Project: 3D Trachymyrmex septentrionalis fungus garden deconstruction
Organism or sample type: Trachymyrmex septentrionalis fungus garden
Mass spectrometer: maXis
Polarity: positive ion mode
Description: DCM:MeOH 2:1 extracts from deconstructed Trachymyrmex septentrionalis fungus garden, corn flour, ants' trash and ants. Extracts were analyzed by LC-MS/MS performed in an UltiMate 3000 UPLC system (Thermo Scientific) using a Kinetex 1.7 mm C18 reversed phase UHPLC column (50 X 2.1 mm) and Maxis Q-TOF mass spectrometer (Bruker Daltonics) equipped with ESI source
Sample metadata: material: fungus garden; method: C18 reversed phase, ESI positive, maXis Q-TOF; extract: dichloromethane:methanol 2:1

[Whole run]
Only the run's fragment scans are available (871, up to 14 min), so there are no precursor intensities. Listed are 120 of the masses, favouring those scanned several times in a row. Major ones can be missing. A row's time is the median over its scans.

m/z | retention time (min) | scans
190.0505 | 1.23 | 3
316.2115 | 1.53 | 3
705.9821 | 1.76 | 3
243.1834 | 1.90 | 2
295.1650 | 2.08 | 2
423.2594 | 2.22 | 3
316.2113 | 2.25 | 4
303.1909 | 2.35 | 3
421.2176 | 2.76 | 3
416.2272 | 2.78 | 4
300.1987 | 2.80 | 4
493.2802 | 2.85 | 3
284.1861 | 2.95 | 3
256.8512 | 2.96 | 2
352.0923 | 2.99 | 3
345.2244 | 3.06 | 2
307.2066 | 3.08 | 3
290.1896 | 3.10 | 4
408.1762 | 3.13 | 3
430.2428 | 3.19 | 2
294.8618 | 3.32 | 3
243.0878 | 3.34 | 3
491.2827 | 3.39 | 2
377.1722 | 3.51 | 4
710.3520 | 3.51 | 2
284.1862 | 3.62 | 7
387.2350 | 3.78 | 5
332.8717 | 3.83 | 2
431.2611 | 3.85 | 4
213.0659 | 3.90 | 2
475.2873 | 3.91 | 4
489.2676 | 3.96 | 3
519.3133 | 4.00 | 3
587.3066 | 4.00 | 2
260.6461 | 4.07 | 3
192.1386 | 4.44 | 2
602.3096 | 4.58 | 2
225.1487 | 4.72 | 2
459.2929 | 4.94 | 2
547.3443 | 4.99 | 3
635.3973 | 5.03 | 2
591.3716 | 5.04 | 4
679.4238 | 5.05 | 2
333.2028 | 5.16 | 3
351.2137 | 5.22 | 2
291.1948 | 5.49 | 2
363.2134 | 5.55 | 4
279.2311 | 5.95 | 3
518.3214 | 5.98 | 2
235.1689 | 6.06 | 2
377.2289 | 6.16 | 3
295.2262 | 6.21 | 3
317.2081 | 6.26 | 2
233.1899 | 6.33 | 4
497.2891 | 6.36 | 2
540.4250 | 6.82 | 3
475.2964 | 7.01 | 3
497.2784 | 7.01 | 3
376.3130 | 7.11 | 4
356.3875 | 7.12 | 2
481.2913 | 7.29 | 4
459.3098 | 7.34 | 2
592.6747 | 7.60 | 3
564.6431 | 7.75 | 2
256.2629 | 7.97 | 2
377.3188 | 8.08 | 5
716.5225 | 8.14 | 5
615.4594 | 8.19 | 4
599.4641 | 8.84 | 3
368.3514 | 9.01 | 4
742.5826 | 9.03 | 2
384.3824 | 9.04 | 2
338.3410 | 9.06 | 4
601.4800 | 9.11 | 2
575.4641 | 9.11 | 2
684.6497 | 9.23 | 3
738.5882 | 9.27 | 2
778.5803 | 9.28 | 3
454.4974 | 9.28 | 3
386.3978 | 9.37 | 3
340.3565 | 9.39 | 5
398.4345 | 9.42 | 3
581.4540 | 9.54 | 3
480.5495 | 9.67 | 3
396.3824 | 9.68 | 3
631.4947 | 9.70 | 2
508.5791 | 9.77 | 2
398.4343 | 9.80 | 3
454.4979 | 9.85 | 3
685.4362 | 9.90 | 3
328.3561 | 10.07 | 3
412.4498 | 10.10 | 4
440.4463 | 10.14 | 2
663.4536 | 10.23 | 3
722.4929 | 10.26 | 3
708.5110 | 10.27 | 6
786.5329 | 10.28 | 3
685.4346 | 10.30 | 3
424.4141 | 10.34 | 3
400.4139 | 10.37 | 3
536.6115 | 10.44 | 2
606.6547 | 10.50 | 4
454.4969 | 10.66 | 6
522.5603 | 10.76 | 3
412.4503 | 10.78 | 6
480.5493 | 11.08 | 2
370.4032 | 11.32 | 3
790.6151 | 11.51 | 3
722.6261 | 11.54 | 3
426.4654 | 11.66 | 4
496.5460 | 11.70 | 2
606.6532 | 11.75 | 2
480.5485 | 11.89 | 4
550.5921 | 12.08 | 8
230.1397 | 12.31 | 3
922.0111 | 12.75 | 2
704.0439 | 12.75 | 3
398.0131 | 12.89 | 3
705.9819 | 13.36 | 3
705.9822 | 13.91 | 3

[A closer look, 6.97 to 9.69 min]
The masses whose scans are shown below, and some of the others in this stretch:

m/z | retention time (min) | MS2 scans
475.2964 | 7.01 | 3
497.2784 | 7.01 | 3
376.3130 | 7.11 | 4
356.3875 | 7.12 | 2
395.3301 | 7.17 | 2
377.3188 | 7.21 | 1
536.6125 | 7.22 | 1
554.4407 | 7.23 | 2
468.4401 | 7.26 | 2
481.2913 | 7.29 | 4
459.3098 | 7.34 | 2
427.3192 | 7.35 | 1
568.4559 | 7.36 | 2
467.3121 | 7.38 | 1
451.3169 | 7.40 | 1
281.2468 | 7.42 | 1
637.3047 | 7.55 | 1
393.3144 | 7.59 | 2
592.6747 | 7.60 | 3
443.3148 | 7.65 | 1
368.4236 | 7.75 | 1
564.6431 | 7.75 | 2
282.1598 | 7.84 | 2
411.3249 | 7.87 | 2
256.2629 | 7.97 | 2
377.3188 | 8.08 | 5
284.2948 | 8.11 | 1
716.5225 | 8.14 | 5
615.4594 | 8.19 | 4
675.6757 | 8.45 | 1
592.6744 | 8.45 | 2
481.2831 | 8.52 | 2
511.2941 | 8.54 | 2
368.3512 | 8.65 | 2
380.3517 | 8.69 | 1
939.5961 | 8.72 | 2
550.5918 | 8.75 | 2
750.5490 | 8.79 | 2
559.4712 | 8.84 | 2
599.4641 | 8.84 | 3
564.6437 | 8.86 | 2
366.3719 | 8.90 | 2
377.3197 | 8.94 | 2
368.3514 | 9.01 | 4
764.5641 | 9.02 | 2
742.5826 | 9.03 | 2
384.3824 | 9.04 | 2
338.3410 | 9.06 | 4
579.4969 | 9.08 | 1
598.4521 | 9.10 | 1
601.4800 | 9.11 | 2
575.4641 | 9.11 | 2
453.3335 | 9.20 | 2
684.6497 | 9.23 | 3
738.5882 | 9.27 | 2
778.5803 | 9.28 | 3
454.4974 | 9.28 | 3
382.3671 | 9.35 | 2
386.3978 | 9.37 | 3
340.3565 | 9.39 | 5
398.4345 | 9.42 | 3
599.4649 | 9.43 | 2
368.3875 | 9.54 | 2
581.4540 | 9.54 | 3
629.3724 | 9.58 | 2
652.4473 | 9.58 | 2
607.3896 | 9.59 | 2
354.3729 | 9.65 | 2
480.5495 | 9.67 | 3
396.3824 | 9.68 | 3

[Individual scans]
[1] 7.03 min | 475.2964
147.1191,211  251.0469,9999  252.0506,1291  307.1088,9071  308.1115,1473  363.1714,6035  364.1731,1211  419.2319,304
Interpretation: Ion C28H44O4P+, likely [M+H]+ of C28H43O4P; structure open. Likely class: Organic phosphoric acids and derivatives.
Peak formulas, by exact mass: 251.0469 = C12H12O4P+; 307.1088 = C16H20O4P+; 363.1714 = C20H28O4P+

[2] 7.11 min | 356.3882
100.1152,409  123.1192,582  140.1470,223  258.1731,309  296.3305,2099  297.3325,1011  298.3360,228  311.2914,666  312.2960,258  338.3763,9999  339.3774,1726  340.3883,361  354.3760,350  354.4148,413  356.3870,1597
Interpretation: Composition C23H50NO+; not identified further. A better scan would help confirm this.

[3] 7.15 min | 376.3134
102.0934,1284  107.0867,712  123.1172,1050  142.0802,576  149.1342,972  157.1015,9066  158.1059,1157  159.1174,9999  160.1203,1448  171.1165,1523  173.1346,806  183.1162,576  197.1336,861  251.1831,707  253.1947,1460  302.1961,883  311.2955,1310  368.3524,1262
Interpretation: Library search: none. Formula: undetermined. By mass alone: 159.1174 C12H15+, 157.1015 C12H13+, 123.1172 C9H15+, 107.0867 C8H11+.

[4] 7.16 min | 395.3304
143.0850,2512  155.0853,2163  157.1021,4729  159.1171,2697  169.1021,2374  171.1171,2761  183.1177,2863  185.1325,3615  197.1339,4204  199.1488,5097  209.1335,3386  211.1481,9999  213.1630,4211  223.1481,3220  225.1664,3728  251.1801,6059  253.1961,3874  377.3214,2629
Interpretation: Composition C28H43O+; not identified further.
Peak formulas, by exact mass: 143.0850 = C11H11+; 155.0853 = C12H11+; 157.1021 = C12H13+; 159.1171 = C12H15+; 169.1021 = C13H13+; 171.1171 = C13H15+; 183.1177 = C14H15+; 185.1325 = C14H17+; 197.1339 = C15H17+; 199.1488 = C15H19+; 209.1335 = C16H17+; 211.1481 = C16H19+; 223.1481 = C17H19+; 251.1801 = C19H23+; 253.1961 = C19H25+; 377.3214 = C28H41+
Ranked candidates: Cerevisterol, CC(C)C(C)C=CC(C)C1CCC2C3=CC(O)C4(O)CC(O)CCC4(C)C3CCC21C as [M+H-2H2O]+, p=0.16; ergosta-5,7,22,24(28)-tetraen-3beta-ol, C=C(C=CC(C)C1CCC2C3=CC=C4CC(O)CCC4(C)C3CCC21C)C(C)C as [M+H]+, p=0.14; 2beta,3beta,12alpha-trihydroxyergosta-7,22-diene, CC(C)C(C)C=CC(C)C1CCC2C3=CCC4CC(O)C(O)CC4(C)C3CC(O)C21C as [M+H-2H2O]+, p=0.06; other, p=0.64

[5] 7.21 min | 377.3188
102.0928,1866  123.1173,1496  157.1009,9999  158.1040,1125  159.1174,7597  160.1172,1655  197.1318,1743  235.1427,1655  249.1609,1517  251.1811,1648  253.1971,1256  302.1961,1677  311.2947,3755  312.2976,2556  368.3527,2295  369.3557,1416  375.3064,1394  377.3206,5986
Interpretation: Best ion formula, uncertain: C28H41+. A better scan would help confirm this.

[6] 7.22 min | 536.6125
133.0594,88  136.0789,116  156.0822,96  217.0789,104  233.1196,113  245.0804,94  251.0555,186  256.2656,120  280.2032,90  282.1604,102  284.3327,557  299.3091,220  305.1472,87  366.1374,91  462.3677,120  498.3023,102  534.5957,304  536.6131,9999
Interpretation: Best ion formula, uncertain: C37H78N+.

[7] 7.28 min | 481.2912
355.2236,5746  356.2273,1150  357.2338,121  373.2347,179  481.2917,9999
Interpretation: Ion C28H42NaO5+, likely [M+Na]+ of C28H42O5; structure open. A better scan would help confirm this.
Peak formulas, by exact mass: 355.2236 = C21H32NaO3+; 481.2917 = precursor
Ranked candidates for C28H42O5 [M+Na]+: Chaxine B, CC(C)C(C)C=CC(C)C1CCC2C(=CC(=O)OC3(C)CCC(O)CC3=O)C(=O)CCC21C, p=0.29; other, p=0.71

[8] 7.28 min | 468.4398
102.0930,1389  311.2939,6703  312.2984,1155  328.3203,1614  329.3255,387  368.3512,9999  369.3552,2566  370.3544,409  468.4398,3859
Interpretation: [M+H]+ of C29H57NO3; a weak lead is CCCCCCCCCCCCCCCCCC(=O)OCCN1C(C)(C)CC(O)CC1(C)C or something close to it. Likely class: Fatty Acyls.
Peak formulas, by exact mass: 311.2939 = C20H39O2+; 328.3203 = C20H42NO2+; 368.3512 = C23H46NO2+; 468.4398 = precursor

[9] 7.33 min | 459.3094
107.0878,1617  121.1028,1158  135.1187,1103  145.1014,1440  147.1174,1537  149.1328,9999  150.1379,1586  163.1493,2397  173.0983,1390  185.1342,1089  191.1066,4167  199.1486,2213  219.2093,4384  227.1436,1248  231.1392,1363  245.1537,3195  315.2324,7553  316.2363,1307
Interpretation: Comes out with scan 7, and the two masses fit one molecule, C28H42O5, as [M+Na]+ there and [M+H]+ here. So this ion is probably C28H43O5+.
Peak formulas, by exact mass: 145.1014 = C11H13+; 147.1174 = C11H15+; 149.1328 = C11H17+; 163.1493 = C12H19+; 185.1342 = C14H17+; 191.1066 = C12H15O2+; 199.1486 = C15H19+; 227.1436 = C16H19O+; 231.1392 = C15H19O2+; 245.1537 = C16H21O2+; 315.2324 = C21H31O2+
Ranked candidates for C28H42O5 [M+H]+: Chaxine B, CC(C)C(C)C=CC(C)C1CCC2C(=CC(=O)OC3(C)CCC(O)CC3=O)C(=O)CCC21C, p=0.19; other, p=0.81

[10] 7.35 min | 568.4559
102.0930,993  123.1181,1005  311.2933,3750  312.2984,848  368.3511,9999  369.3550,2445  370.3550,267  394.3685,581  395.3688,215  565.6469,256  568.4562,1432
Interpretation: Ion C33H62NO6+, likely [M+H]+ of C33H61NO6; structure open. A better scan would help confirm this.
Peak formulas, by exact mass: 123.1181 = C9H15+; 368.3511 = C23H46NO2+; 394.3685 = C25H48NO2+; 568.4562 = precursor
Ranked candidates for C33H61NO6 [M+H]+: CCCCCCCCCCCCCCCCCC(=O)OCCN1C(C)(C)CC(OC(=O)CCC(=O)O)CC1(C)C (in silico), p=0.18; other, p=0.82

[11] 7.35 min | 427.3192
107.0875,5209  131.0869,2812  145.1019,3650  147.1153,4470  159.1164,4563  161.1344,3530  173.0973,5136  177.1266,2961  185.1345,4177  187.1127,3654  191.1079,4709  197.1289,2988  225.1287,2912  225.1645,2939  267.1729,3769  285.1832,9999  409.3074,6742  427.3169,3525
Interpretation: Best ion formula, uncertain: C28H43O3+. A better scan would help confirm this.

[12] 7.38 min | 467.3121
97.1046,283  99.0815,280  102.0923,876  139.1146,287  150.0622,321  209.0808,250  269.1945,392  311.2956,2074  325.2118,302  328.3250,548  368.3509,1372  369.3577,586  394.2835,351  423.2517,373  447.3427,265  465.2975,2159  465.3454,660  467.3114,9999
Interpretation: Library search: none. Formula: undetermined. By mass alone: 102.0923 C5H12NO+, 99.0815 C6H11O+.

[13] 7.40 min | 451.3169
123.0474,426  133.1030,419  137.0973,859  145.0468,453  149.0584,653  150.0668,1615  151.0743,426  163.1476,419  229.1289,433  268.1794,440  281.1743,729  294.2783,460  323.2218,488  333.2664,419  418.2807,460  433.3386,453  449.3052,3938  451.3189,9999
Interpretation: Best ion formula, uncertain: C28H44NaO3+. This ion alone may not settle the call.

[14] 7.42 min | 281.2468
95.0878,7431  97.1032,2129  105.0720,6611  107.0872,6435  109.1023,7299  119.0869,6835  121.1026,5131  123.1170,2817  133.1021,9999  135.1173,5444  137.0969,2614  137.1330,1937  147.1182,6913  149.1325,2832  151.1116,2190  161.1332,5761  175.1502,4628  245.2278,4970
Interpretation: Ion C18H33O2+, likely [M+H]+ of C18H32O2; structure open.
Peak formulas, by exact mass: 109.1023 = C8H13+; 119.0869 = C9H11+; 121.1026 = C9H13+; 123.1170 = C9H15+; 133.1021 = C10H13+; 135.1173 = C10H15+; 137.0969 = C9H13O+; 137.1330 = C10H17+; 147.1182 = C11H15+; 149.1325 = C11H17+; 151.1116 = C10H15O+; 245.2278 = C18H29+

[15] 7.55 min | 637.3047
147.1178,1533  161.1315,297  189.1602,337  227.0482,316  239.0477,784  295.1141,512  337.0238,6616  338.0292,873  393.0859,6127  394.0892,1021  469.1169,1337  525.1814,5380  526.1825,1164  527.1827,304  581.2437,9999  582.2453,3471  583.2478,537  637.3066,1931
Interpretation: Best ion formula, uncertain: C33H51O8P2+.
Peak formulas, by exact mass: 147.1178 = C11H15+; 239.0477 = C11H12O4P+; 295.1141 = C22H15O+; 337.0238 = C11H15O8P2+; 393.0859 = C15H23O8P2+; 469.1169 = C21H27O8P2+; 525.1814 = C25H35O8P2+; 581.2437 = C29H43O8P2+; 637.3066 = precursor
Ranked candidates for C33H50O8P2 [M+H]+: CC(C)(C)c1ccc(OP2(=O)OCC3(CO2)COP(=O)(Oc2ccc(C(C)(C)C)cc2C(C)(C)C)OC3)c(C(C)(C)C)c1, p=0.47; other, p=0.53

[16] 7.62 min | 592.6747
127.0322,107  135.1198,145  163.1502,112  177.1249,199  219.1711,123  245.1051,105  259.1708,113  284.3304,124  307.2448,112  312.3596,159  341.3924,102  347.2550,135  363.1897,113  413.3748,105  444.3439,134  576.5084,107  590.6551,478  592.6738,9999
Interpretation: Composition C41H86N+; not identified further. A better scan would help confirm this.

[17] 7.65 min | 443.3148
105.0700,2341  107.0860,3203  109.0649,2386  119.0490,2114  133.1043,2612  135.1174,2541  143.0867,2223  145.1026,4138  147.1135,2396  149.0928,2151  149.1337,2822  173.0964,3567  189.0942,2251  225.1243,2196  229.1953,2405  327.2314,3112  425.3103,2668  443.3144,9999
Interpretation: Best ion formula, uncertain: C28H43O4+.
Peak formulas, by exact mass: 105.0700 = C8H9+; 107.0860 = C8H11+; 109.0649 = C7H9O+; 119.0490 = C8H7O+; 135.1174 = C10H15+; 143.0867 = C11H11+; 145.1026 = C11H13+; 149.1337 = C11H17+; 173.0964 = C12H13O+; 229.1953 = C17H25+; 327.2314 = C22H31O2+; 443.3144 = precursor

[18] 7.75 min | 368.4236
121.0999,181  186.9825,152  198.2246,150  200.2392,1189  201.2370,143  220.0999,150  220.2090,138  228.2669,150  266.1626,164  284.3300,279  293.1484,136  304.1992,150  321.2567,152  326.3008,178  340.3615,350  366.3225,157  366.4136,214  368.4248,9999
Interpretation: Best ion formula, uncertain: C25H54N+.

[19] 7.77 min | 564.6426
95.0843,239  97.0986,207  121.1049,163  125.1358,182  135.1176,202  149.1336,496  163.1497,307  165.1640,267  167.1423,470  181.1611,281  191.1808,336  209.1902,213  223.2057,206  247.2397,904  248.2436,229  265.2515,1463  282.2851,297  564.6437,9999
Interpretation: Best ion formula, uncertain: C39H82N+. A better scan would help confirm this.

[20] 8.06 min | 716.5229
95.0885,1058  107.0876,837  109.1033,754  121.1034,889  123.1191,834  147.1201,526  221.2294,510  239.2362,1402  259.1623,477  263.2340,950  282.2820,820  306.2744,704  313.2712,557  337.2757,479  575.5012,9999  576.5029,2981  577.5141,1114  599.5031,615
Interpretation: Level 3: PE 34:2 | C39H74NO8P | [M+H]+. Sum composition; the individual chains are not resolved.
Peak formulas, by exact mass: 239.2362 = C16H31O+; 282.2820 = C18H36NO+; 337.2757 = C21H37O3+

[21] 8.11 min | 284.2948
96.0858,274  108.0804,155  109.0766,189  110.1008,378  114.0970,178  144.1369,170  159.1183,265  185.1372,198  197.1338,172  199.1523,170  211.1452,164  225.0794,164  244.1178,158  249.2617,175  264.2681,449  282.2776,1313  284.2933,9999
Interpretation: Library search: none. Formula: undetermined.

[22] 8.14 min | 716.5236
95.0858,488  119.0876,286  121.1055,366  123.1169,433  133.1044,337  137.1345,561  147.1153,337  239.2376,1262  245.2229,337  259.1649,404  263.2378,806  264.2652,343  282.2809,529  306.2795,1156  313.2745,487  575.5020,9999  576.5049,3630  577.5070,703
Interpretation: [M+H]+ of PE 34:2, C39H74NO8P (rule-based lipid annotation).
Peak formulas, by exact mass: 95.0858 = C7H11+; 123.1169 = C9H15+; 239.2376 = C16H31O+; 263.2378 = C18H31O+; 282.2809 = C18H36NO+; 306.2795 = C20H36NO+; 313.2745 = C19H37O3+; 575.5020 = C37H67O4+

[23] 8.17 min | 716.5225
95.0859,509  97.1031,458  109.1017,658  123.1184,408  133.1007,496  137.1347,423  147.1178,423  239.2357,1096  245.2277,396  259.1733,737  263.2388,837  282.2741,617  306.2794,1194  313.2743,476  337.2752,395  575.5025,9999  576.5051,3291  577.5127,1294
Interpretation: phosphatidylethanolamine; PE 34:2; C39H74NO8P; [M+H]+.
Peak formulas, by exact mass: 95.0859 = C7H11+; 109.1017 = C8H13+; 133.1007 = C10H13+; 147.1178 = C11H15+; 263.2388 = C18H31O+; 306.2794 = C20H36NO+; 313.2743 = C19H37O3+; 575.5025 = C37H67O4+

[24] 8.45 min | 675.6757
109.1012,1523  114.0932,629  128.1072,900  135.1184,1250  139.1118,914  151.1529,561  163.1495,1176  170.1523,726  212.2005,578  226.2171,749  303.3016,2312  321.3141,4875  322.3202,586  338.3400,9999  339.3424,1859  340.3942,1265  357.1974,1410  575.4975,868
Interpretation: Composition C44H87N2O2+; not identified further.

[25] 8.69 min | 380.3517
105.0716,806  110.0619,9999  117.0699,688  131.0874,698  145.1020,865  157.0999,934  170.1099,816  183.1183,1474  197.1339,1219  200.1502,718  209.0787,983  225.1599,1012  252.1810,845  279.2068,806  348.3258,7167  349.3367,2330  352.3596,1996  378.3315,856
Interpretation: Best ion formula, uncertain: C24H46NO2+.

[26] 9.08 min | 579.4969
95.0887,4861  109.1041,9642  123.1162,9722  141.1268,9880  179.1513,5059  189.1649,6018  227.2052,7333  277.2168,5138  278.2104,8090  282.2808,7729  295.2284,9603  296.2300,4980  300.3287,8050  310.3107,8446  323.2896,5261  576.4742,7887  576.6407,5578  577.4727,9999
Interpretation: Best ion formula, uncertain: C36H67O5+. A better scan would help confirm this.

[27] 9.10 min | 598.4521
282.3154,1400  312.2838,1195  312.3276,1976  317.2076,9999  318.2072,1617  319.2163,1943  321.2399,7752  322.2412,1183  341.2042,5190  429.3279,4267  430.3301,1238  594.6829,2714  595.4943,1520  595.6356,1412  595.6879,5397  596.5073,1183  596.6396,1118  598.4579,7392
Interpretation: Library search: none. Formula: undetermined.

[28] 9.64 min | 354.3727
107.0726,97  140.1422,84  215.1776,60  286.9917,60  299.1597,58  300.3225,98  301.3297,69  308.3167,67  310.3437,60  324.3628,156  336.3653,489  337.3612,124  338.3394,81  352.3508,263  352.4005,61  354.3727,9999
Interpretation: Best ion formula, uncertain: C23H48NO+.

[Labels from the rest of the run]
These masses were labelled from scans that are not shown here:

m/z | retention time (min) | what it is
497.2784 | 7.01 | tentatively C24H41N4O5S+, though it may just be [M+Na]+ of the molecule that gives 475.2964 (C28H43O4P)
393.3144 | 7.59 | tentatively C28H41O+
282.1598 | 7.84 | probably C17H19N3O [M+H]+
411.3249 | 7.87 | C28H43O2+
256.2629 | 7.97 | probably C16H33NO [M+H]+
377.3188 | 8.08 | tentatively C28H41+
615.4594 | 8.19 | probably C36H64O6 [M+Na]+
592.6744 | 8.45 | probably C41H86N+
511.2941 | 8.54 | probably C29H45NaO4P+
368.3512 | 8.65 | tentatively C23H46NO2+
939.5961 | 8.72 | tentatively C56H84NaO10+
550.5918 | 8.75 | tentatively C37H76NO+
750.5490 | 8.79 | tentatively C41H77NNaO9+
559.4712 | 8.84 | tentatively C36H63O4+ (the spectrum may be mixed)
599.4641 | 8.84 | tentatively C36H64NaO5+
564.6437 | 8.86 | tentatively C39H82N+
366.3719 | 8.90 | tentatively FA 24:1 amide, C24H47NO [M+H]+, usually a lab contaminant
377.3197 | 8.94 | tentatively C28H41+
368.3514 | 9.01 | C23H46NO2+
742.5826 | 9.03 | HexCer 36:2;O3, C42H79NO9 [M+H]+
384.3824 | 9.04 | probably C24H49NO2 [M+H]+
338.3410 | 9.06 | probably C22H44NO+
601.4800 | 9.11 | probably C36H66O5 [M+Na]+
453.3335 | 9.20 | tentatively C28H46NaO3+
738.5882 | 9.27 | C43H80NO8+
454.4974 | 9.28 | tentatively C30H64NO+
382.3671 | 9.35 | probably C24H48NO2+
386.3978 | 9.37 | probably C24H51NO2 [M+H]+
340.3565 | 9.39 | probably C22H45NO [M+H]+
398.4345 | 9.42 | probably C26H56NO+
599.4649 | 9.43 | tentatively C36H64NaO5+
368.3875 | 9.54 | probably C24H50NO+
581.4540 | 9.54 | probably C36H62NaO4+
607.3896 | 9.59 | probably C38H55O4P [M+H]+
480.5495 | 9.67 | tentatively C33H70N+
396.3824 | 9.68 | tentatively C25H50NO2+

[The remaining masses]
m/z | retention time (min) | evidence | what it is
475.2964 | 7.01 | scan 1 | probably C28H43O4P [M+H]+
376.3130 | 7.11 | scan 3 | not assigned
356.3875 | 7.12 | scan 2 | probably C23H50NO+
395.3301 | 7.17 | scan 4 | C28H43O+
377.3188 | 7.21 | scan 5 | tentatively C28H41+
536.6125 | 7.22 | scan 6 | tentatively C37H78N+
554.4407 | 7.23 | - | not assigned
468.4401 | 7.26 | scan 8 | tentatively CCCCCCCCCCCCCCCCCC(=O)OCCN1C(C)(C)CC(O)CC1(C)C or an isomer, C29H57NO3 [M+H]+, usually a lab contaminant
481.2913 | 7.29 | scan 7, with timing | probably [M+Na]+ of the molecule that gives 459.3098 (C28H42O5)
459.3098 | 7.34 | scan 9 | probably C28H42O5 [M+H]+
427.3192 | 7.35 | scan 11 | tentatively C28H43O3+
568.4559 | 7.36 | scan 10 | probably C33H61NO6 [M+H]+
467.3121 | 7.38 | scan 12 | not assigned
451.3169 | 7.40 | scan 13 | tentatively C28H44NaO3+
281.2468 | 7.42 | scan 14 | probably C18H32O2 [M+H]+
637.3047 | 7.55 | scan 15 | tentatively C33H51O8P2+
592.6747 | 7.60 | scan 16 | probably C41H86N+
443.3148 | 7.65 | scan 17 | tentatively C28H43O4+
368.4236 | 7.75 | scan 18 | tentatively C25H54N+
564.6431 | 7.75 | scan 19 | tentatively C39H82N+
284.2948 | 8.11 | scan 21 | not assigned
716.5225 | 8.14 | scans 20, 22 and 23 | PE 34:2, C39H74NO8P [M+H]+
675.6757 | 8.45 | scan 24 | probably C44H87N2O2+
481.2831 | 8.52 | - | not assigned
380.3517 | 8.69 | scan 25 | tentatively C24H46NO2+
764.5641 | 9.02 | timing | probably [M+Na]+ of the molecule that gives 742.5826 (HexCer 36:2;O3)
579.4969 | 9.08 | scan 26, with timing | probably [M+H]+ of the molecule that gives 601.4800 (C36H66O5)
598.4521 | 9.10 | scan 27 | not assigned
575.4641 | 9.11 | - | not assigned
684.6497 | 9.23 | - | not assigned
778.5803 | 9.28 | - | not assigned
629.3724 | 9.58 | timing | probably [M+Na]+ of the molecule that gives 607.3896 (C38H55O4P)
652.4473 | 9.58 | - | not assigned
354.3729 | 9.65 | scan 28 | tentatively C23H48NO+

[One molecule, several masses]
- At 7.34 min, 2 masses probably come from one molecule, C28H42O5: 459.3098 [M+H]+ and 481.2913 [M+Na]+.
- At 9.03 min, 2 masses probably come from one molecule, HexCer 36:2;O3 (C42H79NO9): 742.5826 [M+H]+ and 764.5641 [M+Na]+.
- At 9.11 min, 2 masses probably come from one molecule, C36H66O5: 601.4800 [M+Na]+ and 579.4969 [M+H]+.
- At 9.59 min, 2 masses probably come from one molecule, C38H55O4P: 607.3896 [M+H]+ and 629.3724 [M+Na]+.